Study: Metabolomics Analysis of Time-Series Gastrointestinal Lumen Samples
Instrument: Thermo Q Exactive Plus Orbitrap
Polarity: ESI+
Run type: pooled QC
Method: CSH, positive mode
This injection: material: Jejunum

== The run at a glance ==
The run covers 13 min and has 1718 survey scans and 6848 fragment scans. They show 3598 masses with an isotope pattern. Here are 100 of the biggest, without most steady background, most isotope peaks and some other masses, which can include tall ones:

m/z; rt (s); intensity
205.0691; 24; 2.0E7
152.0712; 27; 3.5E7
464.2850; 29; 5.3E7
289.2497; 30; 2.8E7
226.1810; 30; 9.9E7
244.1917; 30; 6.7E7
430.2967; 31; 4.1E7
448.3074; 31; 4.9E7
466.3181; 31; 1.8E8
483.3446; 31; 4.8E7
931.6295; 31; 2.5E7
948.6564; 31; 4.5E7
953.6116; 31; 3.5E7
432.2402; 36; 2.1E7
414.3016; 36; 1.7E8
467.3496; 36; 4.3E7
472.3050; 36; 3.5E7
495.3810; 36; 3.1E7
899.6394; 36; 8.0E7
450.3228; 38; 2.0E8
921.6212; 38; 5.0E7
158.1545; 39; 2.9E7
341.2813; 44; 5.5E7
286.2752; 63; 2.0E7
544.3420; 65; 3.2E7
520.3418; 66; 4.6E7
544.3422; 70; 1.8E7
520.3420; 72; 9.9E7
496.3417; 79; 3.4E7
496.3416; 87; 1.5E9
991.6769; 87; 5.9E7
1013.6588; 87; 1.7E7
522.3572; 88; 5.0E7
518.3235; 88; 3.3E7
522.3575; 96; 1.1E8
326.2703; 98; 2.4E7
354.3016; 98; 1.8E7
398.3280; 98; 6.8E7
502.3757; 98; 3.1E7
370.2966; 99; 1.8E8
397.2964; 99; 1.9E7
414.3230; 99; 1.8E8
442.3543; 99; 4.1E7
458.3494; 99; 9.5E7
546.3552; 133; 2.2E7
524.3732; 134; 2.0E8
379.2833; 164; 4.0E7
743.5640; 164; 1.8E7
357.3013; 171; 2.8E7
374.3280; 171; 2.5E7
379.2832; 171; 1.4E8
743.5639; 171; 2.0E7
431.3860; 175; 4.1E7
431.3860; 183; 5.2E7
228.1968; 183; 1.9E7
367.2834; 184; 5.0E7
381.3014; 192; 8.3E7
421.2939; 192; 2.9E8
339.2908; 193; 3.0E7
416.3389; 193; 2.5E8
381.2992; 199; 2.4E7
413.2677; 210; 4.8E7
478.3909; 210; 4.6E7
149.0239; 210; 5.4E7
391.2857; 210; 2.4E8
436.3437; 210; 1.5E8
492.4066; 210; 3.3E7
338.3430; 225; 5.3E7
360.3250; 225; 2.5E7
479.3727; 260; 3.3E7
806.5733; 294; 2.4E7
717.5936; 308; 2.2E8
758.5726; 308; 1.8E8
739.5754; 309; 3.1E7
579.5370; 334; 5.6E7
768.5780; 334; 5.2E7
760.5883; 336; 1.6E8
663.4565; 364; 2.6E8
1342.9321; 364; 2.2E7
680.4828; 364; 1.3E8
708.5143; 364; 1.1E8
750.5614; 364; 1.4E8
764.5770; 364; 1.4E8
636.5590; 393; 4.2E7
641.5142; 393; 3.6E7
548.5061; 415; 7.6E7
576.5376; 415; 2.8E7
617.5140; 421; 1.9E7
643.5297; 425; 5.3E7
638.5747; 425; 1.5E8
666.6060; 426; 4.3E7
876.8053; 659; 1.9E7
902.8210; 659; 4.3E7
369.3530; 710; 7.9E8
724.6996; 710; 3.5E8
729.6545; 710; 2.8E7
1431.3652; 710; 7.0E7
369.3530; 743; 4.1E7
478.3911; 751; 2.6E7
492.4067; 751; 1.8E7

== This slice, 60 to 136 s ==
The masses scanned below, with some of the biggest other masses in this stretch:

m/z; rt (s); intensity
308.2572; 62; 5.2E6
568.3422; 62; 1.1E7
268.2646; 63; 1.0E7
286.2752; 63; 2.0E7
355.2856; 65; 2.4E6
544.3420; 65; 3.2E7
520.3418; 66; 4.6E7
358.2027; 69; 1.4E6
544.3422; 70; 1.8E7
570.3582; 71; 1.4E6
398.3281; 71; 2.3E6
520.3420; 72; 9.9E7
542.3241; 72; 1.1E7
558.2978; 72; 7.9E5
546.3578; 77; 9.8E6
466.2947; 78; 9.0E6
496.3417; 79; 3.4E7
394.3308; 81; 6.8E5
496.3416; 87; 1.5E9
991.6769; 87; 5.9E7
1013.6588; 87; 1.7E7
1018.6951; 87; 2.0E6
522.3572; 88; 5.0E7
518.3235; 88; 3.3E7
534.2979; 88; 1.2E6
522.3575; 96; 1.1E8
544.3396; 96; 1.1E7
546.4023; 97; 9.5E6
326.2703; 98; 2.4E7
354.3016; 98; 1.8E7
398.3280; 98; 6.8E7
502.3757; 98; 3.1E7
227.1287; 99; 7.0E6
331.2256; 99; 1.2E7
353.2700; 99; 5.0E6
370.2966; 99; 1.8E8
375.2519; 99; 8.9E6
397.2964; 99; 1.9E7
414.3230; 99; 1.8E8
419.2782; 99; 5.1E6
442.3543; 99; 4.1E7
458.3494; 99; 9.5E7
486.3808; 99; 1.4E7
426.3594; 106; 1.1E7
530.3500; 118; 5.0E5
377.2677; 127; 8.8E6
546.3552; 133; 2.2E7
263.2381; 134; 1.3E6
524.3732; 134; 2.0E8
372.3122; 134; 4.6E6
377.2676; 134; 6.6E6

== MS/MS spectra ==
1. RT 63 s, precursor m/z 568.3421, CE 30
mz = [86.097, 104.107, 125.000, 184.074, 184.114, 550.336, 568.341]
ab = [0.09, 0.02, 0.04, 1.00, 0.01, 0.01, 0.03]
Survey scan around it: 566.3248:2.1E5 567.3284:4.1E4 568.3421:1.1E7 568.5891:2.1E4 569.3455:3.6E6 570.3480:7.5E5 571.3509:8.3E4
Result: [M+H]+ of LPC 22:6, C30H50NO7P; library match, given at the level the spectrum supports.
Fragment ions:
  86.097 C5H12N+
  104.107 C5H14NO+
  125.000 C2H6O4P+
  184.074 C5H15NO4P+
  568.341 precursor

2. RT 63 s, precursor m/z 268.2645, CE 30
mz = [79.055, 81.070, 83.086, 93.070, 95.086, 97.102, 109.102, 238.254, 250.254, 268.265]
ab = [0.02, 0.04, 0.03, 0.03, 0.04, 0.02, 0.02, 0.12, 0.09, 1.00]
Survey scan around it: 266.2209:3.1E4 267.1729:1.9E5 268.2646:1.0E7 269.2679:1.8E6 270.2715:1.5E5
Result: The ion is C17H34NO+. Estimated probability 1.00.
Fragment ions:
  79.055 C6H7+
  81.070 C6H9+
  83.086 C6H11+
  93.070 C7H9+
  95.086 C7H11+
  97.102 C7H13+
  109.102 C8H13+
  238.254 C16H32N+
  250.254 C17H32N+
  268.265 precursor

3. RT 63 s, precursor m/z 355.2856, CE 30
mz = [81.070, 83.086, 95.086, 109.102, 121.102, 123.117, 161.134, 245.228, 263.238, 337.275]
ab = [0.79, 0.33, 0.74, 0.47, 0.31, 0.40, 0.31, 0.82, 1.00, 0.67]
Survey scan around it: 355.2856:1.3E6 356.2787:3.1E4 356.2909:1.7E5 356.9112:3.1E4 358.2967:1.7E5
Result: The ion is C21H39O4+. Estimated probability 1.00.
Fragment ions:
  81.070 C6H9+
  83.086 C6H11+
  95.086 C7H11+
  109.102 C8H13+
  121.102 C9H13+
  123.117 C9H15+
  161.134 C12H17+
  245.228 C18H29+
  263.238 C18H31O+
  337.275 C21H37O3+

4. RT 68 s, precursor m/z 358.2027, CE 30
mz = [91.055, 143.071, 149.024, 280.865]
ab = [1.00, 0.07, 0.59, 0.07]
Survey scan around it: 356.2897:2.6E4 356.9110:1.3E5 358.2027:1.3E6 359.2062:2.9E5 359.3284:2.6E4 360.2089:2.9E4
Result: The ion is C21H28NO4+. Estimated probability 0.99.
Fragment ions:
  91.055 C7H7+
  143.071 C7H11O3+
  149.024 C8H5O3+

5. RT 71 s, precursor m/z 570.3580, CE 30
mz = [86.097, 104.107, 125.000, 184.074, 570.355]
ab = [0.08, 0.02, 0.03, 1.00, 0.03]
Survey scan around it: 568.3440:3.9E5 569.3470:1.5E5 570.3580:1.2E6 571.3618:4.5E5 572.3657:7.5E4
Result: The ion is C30H53NO7P+. Estimated probability 1.00. Likely class: Glycerophospholipids.
Fragment ions:
  86.097 C5H12N+
  184.074 C5H15NO4P+
  570.355 precursor

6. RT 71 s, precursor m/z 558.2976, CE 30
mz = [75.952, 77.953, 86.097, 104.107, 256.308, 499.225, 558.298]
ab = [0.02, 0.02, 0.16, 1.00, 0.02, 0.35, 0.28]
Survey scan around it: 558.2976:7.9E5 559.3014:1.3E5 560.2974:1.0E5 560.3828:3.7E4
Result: Tentatively the lipid LPC 18:2 (C26H50NO7P, [M+K]+). Estimated probability 0.58.
Fragment ions:
  86.097 C5H12N+
  104.107 C5H14NO+
  499.225 C23H41KO7P+
  558.298 precursor

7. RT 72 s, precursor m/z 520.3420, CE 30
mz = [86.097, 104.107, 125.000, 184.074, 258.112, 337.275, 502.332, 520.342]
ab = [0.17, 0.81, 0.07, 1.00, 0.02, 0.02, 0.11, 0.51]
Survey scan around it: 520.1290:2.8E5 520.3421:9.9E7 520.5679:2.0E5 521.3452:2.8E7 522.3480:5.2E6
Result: Comes out with scan 6, and together they fit one molecule, C26H50NO7P, as [M+K]+ there and [M+H]+ here. lysophosphatidylcholine; LPC 18:2; C26H50NO7P; [M+H]+.
Fragment ions:
  86.097 C5H12N+
  104.107 C5H14NO+
  125.000 C2H6O4P+
  184.074 C5H15NO4P+
  502.332 C26H49NO6P+
  520.342 precursor

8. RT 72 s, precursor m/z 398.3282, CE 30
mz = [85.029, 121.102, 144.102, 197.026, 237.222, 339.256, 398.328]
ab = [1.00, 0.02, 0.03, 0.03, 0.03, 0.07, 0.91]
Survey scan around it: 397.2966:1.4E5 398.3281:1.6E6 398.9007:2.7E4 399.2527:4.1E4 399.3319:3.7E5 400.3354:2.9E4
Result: Level 3: CAR 16:1 | C23H43NO4 | [M+H]+. Double-bond position and branching are not determined.
Fragment ions:
  85.029 C4H5O2+
  398.328 precursor

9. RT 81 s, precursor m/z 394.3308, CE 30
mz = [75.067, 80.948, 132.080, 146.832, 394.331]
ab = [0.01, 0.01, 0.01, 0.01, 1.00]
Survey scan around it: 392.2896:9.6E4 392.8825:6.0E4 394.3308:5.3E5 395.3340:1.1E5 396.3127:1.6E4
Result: The ion is C22H45NNaO3+. This ion alone may not settle the call.

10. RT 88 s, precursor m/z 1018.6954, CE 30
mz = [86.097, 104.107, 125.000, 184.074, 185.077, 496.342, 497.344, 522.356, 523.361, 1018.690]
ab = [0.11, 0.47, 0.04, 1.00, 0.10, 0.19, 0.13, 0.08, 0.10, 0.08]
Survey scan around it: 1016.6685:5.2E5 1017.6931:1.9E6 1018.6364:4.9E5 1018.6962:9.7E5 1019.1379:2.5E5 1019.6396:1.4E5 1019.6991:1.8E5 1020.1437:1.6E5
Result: By mass alone: 104.107 C5H14NO+, 86.097 C5H12N+. Commonly read as 104.107 (choline), though other structures fit.

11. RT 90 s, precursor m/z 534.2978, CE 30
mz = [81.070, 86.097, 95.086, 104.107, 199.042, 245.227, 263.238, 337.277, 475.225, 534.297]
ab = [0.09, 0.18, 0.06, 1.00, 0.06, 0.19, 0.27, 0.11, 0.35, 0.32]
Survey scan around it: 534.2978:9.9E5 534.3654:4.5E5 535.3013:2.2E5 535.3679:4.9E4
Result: Probably LPC 16:0, C24H50NO7P, as [M+K]+. Estimated probability 0.76.
Fragment ions:
  81.070 C6H9+
  86.097 C5H12N+
  95.086 C7H11+
  104.107 C5H14NO+
  245.227 C18H29+
  263.238 C18H31O+
  475.225 C21H41KO7P+
  534.297 precursor

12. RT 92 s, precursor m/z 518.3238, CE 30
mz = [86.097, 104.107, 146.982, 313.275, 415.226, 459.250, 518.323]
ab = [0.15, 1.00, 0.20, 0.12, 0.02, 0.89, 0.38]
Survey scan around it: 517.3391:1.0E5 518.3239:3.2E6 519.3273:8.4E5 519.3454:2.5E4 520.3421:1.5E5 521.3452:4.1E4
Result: Appears at about the same time as scan 11, and together they fit one molecule, C24H50NO7P, as [M+K]+ there and [M+Na]+ here. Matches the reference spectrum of LPC 16:0: C24H50NO7P, ion [M+Na]+. Belongs to lysophosphatidylcholine.
Fragment ions:
  86.097 C5H12N+
  104.107 C5H14NO+
  146.982 C2H5NaO4P+
  313.275 C19H37O3+
  459.250 C21H41NaO7P+
  518.323 precursor

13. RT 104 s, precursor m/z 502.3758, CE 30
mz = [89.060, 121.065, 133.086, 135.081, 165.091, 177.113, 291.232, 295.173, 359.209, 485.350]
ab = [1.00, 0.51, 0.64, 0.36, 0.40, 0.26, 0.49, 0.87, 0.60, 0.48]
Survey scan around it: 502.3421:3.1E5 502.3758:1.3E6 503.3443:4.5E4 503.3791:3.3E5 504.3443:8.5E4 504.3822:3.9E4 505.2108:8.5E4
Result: [M+NH4]+ of C27H48O7; a weak lead is CCCCCCCCCc1ccc(OCCOCCOCCOCCOCCOCCO)cc1 or something close to it. Estimated probability 0.52. Likely class: Phenol ethers.
Ranked candidates for C27H48O7 [M+NH4]+:
  CCCCCCCCCc1ccc(OCCOCCOCCOCCOCCOCCO)cc1: 0.41
  CCCCCCCCCc1ccccc1OCCOCCOCCOCCOCCOCCO: 0.11
  CCCCCCC(C)(C)c1ccc(OCCOCCOCCOCCOCCOCCO)cc1: 0.04
  other: 0.44
Fragment ions:
  121.065 C8H9O+
  135.081 C9H11O+
  165.091 C10H13O2+
  485.350 C27H49O7+

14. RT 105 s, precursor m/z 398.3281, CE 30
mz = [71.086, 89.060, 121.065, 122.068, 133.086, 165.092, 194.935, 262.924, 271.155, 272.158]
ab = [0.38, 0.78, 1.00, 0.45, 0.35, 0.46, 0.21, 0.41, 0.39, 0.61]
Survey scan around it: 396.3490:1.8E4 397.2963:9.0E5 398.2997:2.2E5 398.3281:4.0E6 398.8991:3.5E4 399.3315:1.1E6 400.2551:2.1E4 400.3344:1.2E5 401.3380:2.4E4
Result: Ion C23H44NO4+, likely [M+NH4]+ of C23H40O4; structure open. Estimated probability 0.87. Likely class: Phenol ethers.
Fragment ions:
  71.086 C5H11+
  121.065 C8H9O+
  165.092 C10H13O2+

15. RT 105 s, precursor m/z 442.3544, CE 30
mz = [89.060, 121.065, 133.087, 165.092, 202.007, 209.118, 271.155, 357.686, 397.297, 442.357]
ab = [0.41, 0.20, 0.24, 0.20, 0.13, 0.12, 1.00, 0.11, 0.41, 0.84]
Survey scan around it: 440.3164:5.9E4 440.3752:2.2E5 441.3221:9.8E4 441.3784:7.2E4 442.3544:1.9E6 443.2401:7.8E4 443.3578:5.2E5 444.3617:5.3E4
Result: Mass differences fit C2H7N to 397.297. Tentative formulas, best first: C25H48NO5+ 0.88. If C25H48NO5+: peaks explained: 397.297 C23H41O5+, 271.155 C14H23O5+, 209.118 C12H17O3+, 165.092 C10H13O2+, 121.065 C8H9O+.

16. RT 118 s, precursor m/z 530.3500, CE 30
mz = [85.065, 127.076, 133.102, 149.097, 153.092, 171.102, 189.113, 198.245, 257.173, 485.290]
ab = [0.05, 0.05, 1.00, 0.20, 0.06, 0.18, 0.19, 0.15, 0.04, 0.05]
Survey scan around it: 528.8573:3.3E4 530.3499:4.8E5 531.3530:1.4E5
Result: The ion is C31H48NO6+. Estimated probability 0.97. Likely class: Benzene and substituted derivatives.
Fragment ions:
  85.065 C5H9O+
  127.076 C7H11O2+
  133.102 C10H13+
  149.097 C10H13O+
  153.092 C9H13O2+
  171.102 C9H15O3+
  189.113 C9H17O4+
  485.290 C29H41O6+

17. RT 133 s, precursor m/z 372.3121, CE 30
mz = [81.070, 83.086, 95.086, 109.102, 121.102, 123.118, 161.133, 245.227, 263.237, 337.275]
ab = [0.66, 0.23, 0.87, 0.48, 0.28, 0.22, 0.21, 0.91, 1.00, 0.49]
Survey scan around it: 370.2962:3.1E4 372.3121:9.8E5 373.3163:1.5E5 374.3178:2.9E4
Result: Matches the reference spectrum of MG 18:2: C21H38O4, ion [M+NH4]+. (monoacylglycerol).
Fragment ions:
  81.070 C6H9+
  83.086 C6H11+
  95.086 C7H11+
  109.102 C8H13+
  121.102 C9H13+
  123.118 C9H15+
  161.133 C12H17+
  245.227 C18H29+
  263.237 C18H31O+
  337.275 C21H37O3+

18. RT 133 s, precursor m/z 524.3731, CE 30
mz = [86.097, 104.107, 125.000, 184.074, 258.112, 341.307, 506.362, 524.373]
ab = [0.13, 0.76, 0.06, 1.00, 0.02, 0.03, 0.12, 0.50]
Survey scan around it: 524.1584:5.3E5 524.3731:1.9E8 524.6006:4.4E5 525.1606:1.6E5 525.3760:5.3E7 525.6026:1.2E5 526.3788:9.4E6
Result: [M+H]+ of LPC 18:0, C26H54NO7P (rule-based lipid annotation). Branching and the place of the chain on the backbone are not determined.
Fragment ions:
  86.097 C5H12N+
  104.107 C5H14NO+
  125.000 C2H6O4P+
  184.074 C5H15NO4P+
  506.362 C26H53NO6P+
  524.373 precursor

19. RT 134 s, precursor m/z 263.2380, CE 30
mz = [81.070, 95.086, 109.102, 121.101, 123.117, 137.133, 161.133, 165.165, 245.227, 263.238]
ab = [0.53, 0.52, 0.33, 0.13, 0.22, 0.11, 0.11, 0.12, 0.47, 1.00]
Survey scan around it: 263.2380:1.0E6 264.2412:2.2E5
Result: Comes out with scan 17, which has this ion among its fragments, so it may be a piece formed before the scan. Without that clue: The ion is C18H31O+. Estimated probability 1.00. Likely class: Fatty Acyls.
Fragment ions:
  81.070 C6H9+
  95.086 C7H11+
  109.102 C8H13+
  121.101 C9H13+
  123.117 C9H15+
  137.133 C10H17+
  161.133 C12H17+
  165.165 C12H21+
  245.227 C18H29+
  263.238 precursor

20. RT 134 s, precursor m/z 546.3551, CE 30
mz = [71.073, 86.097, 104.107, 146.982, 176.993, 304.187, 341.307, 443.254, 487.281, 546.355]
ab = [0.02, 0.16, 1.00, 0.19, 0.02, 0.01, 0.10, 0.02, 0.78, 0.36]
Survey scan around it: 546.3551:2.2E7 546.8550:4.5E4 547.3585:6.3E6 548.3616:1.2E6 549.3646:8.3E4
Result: Comes out with scan 18, and the two masses fit one molecule, C26H54NO7P, as [M+H]+ there and [M+Na]+ here. [M+Na]+ of LPC 18:0, C26H54NO7P; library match, given at the level the spectrum supports.
Fragment ions:
  86.097 C5H12N+
  104.107 C5H14NO+
  146.982 C2H5NaO4P+
  176.993 C3H7NaO5P+
  341.307 C21H41O3+
  443.254 C21H41NaO6P+
  487.281 C23H45NaO7P+
  546.355 precursor

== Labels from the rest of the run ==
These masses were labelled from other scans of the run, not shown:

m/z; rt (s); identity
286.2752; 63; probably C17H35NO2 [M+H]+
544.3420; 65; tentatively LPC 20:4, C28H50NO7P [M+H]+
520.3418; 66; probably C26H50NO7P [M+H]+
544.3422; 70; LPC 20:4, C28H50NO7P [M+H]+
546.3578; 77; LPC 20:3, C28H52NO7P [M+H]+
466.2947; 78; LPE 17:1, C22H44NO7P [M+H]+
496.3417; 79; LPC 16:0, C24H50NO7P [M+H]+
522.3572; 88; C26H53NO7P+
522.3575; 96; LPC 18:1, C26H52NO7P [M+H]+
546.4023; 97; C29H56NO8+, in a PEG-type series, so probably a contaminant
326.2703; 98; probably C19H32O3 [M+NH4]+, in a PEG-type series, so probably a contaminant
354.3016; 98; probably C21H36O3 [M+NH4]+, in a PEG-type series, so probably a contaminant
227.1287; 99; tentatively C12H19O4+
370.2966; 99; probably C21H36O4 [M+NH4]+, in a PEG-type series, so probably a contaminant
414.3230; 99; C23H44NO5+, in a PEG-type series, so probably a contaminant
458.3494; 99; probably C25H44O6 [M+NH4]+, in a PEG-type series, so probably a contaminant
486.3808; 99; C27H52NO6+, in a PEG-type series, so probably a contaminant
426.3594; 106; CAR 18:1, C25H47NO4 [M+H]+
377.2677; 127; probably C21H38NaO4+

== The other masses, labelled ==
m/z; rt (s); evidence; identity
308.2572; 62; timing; probably [M+Na]+ of the molecule that gives 286.2752 (C17H35NO2)
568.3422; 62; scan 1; putatively LPC 22:6, C30H50NO7P [M+H]+
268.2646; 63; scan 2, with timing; probably [M+H-H2O]+ of the molecule that gives 286.2752 (C17H35NO2)
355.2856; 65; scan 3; C21H39O4+
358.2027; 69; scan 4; C21H28NO4+
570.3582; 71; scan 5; C30H53NO7P+
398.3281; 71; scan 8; CAR 16:1, C23H43NO4 [M+H]+, though it lies in a PEG-type series
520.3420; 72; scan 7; LPC 18:2, C26H50NO7P [M+H]+
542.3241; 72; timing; probably [M+Na]+ of the molecule that gives 520.3420 (LPC 18:2)
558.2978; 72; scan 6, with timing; probably [M+K]+ of the molecule that gives 520.3420 (LPC 18:2)
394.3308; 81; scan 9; probably C22H45NNaO3+
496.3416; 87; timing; probably [M+H]+ of the molecule that gives 518.3235 (putatively LPC 16:0)
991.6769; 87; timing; probably [2M+H]+ of the molecule that gives 518.3235 (putatively LPC 16:0)
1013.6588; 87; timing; probably [2M+Na]+ of the molecule that gives 518.3235 (putatively LPC 16:0)
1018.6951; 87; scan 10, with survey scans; probably an isotope peak of 1017.6934
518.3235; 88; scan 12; putatively LPC 16:0, C24H50NO7P [M+Na]+
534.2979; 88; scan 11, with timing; probably [M+K]+ of the molecule that gives 518.3235 (putatively LPC 16:0)
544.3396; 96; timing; probably [M+Na]+ of the molecule that gives 522.3575 (LPC 18:1)
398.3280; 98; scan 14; probably C23H40O4 [M+NH4]+, in a PEG-type series, so probably a contaminant
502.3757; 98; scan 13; tentatively CCCCCCCCCc1ccc(OCCOCCOCCOCCOCCOCCO)cc1 or an isomer, C27H48O7 [M+NH4]+, usually a lab contaminant
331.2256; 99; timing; probably [M+Na]+ of the molecule that gives 326.2703 (C19H32O3), in a PEG-type series, so probably a contaminant
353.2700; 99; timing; probably [M+H]+ of the molecule that gives 370.2966 (C21H36O4), in a PEG-type series, so probably a contaminant
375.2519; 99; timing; probably [M+Na]+ of the molecule that gives 370.2966 (C21H36O4), in a PEG-type series, so probably a contaminant
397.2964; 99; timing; probably [M+H]+ of the molecule that gives 414.3230 (C23H40O5), in a PEG-type series, so probably a contaminant
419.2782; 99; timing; probably [M+Na]+ of the molecule that gives 414.3230 (C23H40O5), in a PEG-type series, so probably a contaminant
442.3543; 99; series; probably an ethoxylated polymer, in a series with steps of C2H4O
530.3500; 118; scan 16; C31H48NO6+
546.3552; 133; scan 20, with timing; probably [M+Na]+ of the molecule that gives 524.3732 (LPC 18:0)
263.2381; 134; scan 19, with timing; C18H31O+, probably an in-source fragment of the molecule that gives 372.3122 (putatively MG 18:2)
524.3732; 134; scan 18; LPC 18:0, C26H54NO7P [M+H]+
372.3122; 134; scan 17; putatively MG 18:2, C21H38O4 [M+NH4]+
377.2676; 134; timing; probably [M+Na]+ of the molecule that gives 372.3122 (putatively MG 18:2)

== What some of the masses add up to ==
- At 63 s, 3 masses probably come from one molecule, C17H35NO2: 286.2752 [M+H]+, 308.2572 [M+Na]+ and 268.2646 [M+H-H2O]+.
- At 72 s, 3 masses probably come from one molecule, LPC 18:2 (C26H50NO7P): 520.3420 [M+H]+, 542.3241 [M+Na]+ and 558.2978 [M+K]+.
- At 88 s, 5 masses probably come from one molecule, putatively LPC 16:0 (C24H50NO7P): 518.3235 [M+Na]+, 496.3416 [M+H]+, 534.2979 [M+K]+, 991.6769 [2M+H]+ and 1013.6588 [2M+Na]+.
- At 96 s, 2 masses probably come from one molecule, LPC 18:1 (C26H52NO7P): 522.3575 [M+H]+ and 544.3396 [M+Na]+.
- At 98 s, 2 masses probably come from one molecule, C19H32O3, in a PEG-type series, so probably a contaminant: 326.2703 [M+NH4]+ and 331.2256 [M+Na]+.
- At 99 s, 3 masses probably come from one molecule, C21H36O4, in a PEG-type series, so probably a contaminant: 370.2966 [M+NH4]+, 353.2700 [M+H]+ and 375.2519 [M+Na]+.
- At 99 s, 3 masses probably come from one molecule, C23H40O5, in a PEG-type series, so probably a contaminant: 414.3230 [M+NH4]+, 397.2964 [M+H]+ and 419.2782 [M+Na]+.
- At 134 s, 2 masses probably come from one molecule, LPC 18:0 (C26H54NO7P): 524.3732 [M+H]+ and 546.3552 [M+Na]+.
- At 134 s, 3 masses probably come from one molecule, putatively MG 18:2 (C21H38O4): 372.3122 [M+NH4]+, 377.2676 [M+Na]+ and 263.2381 fragment.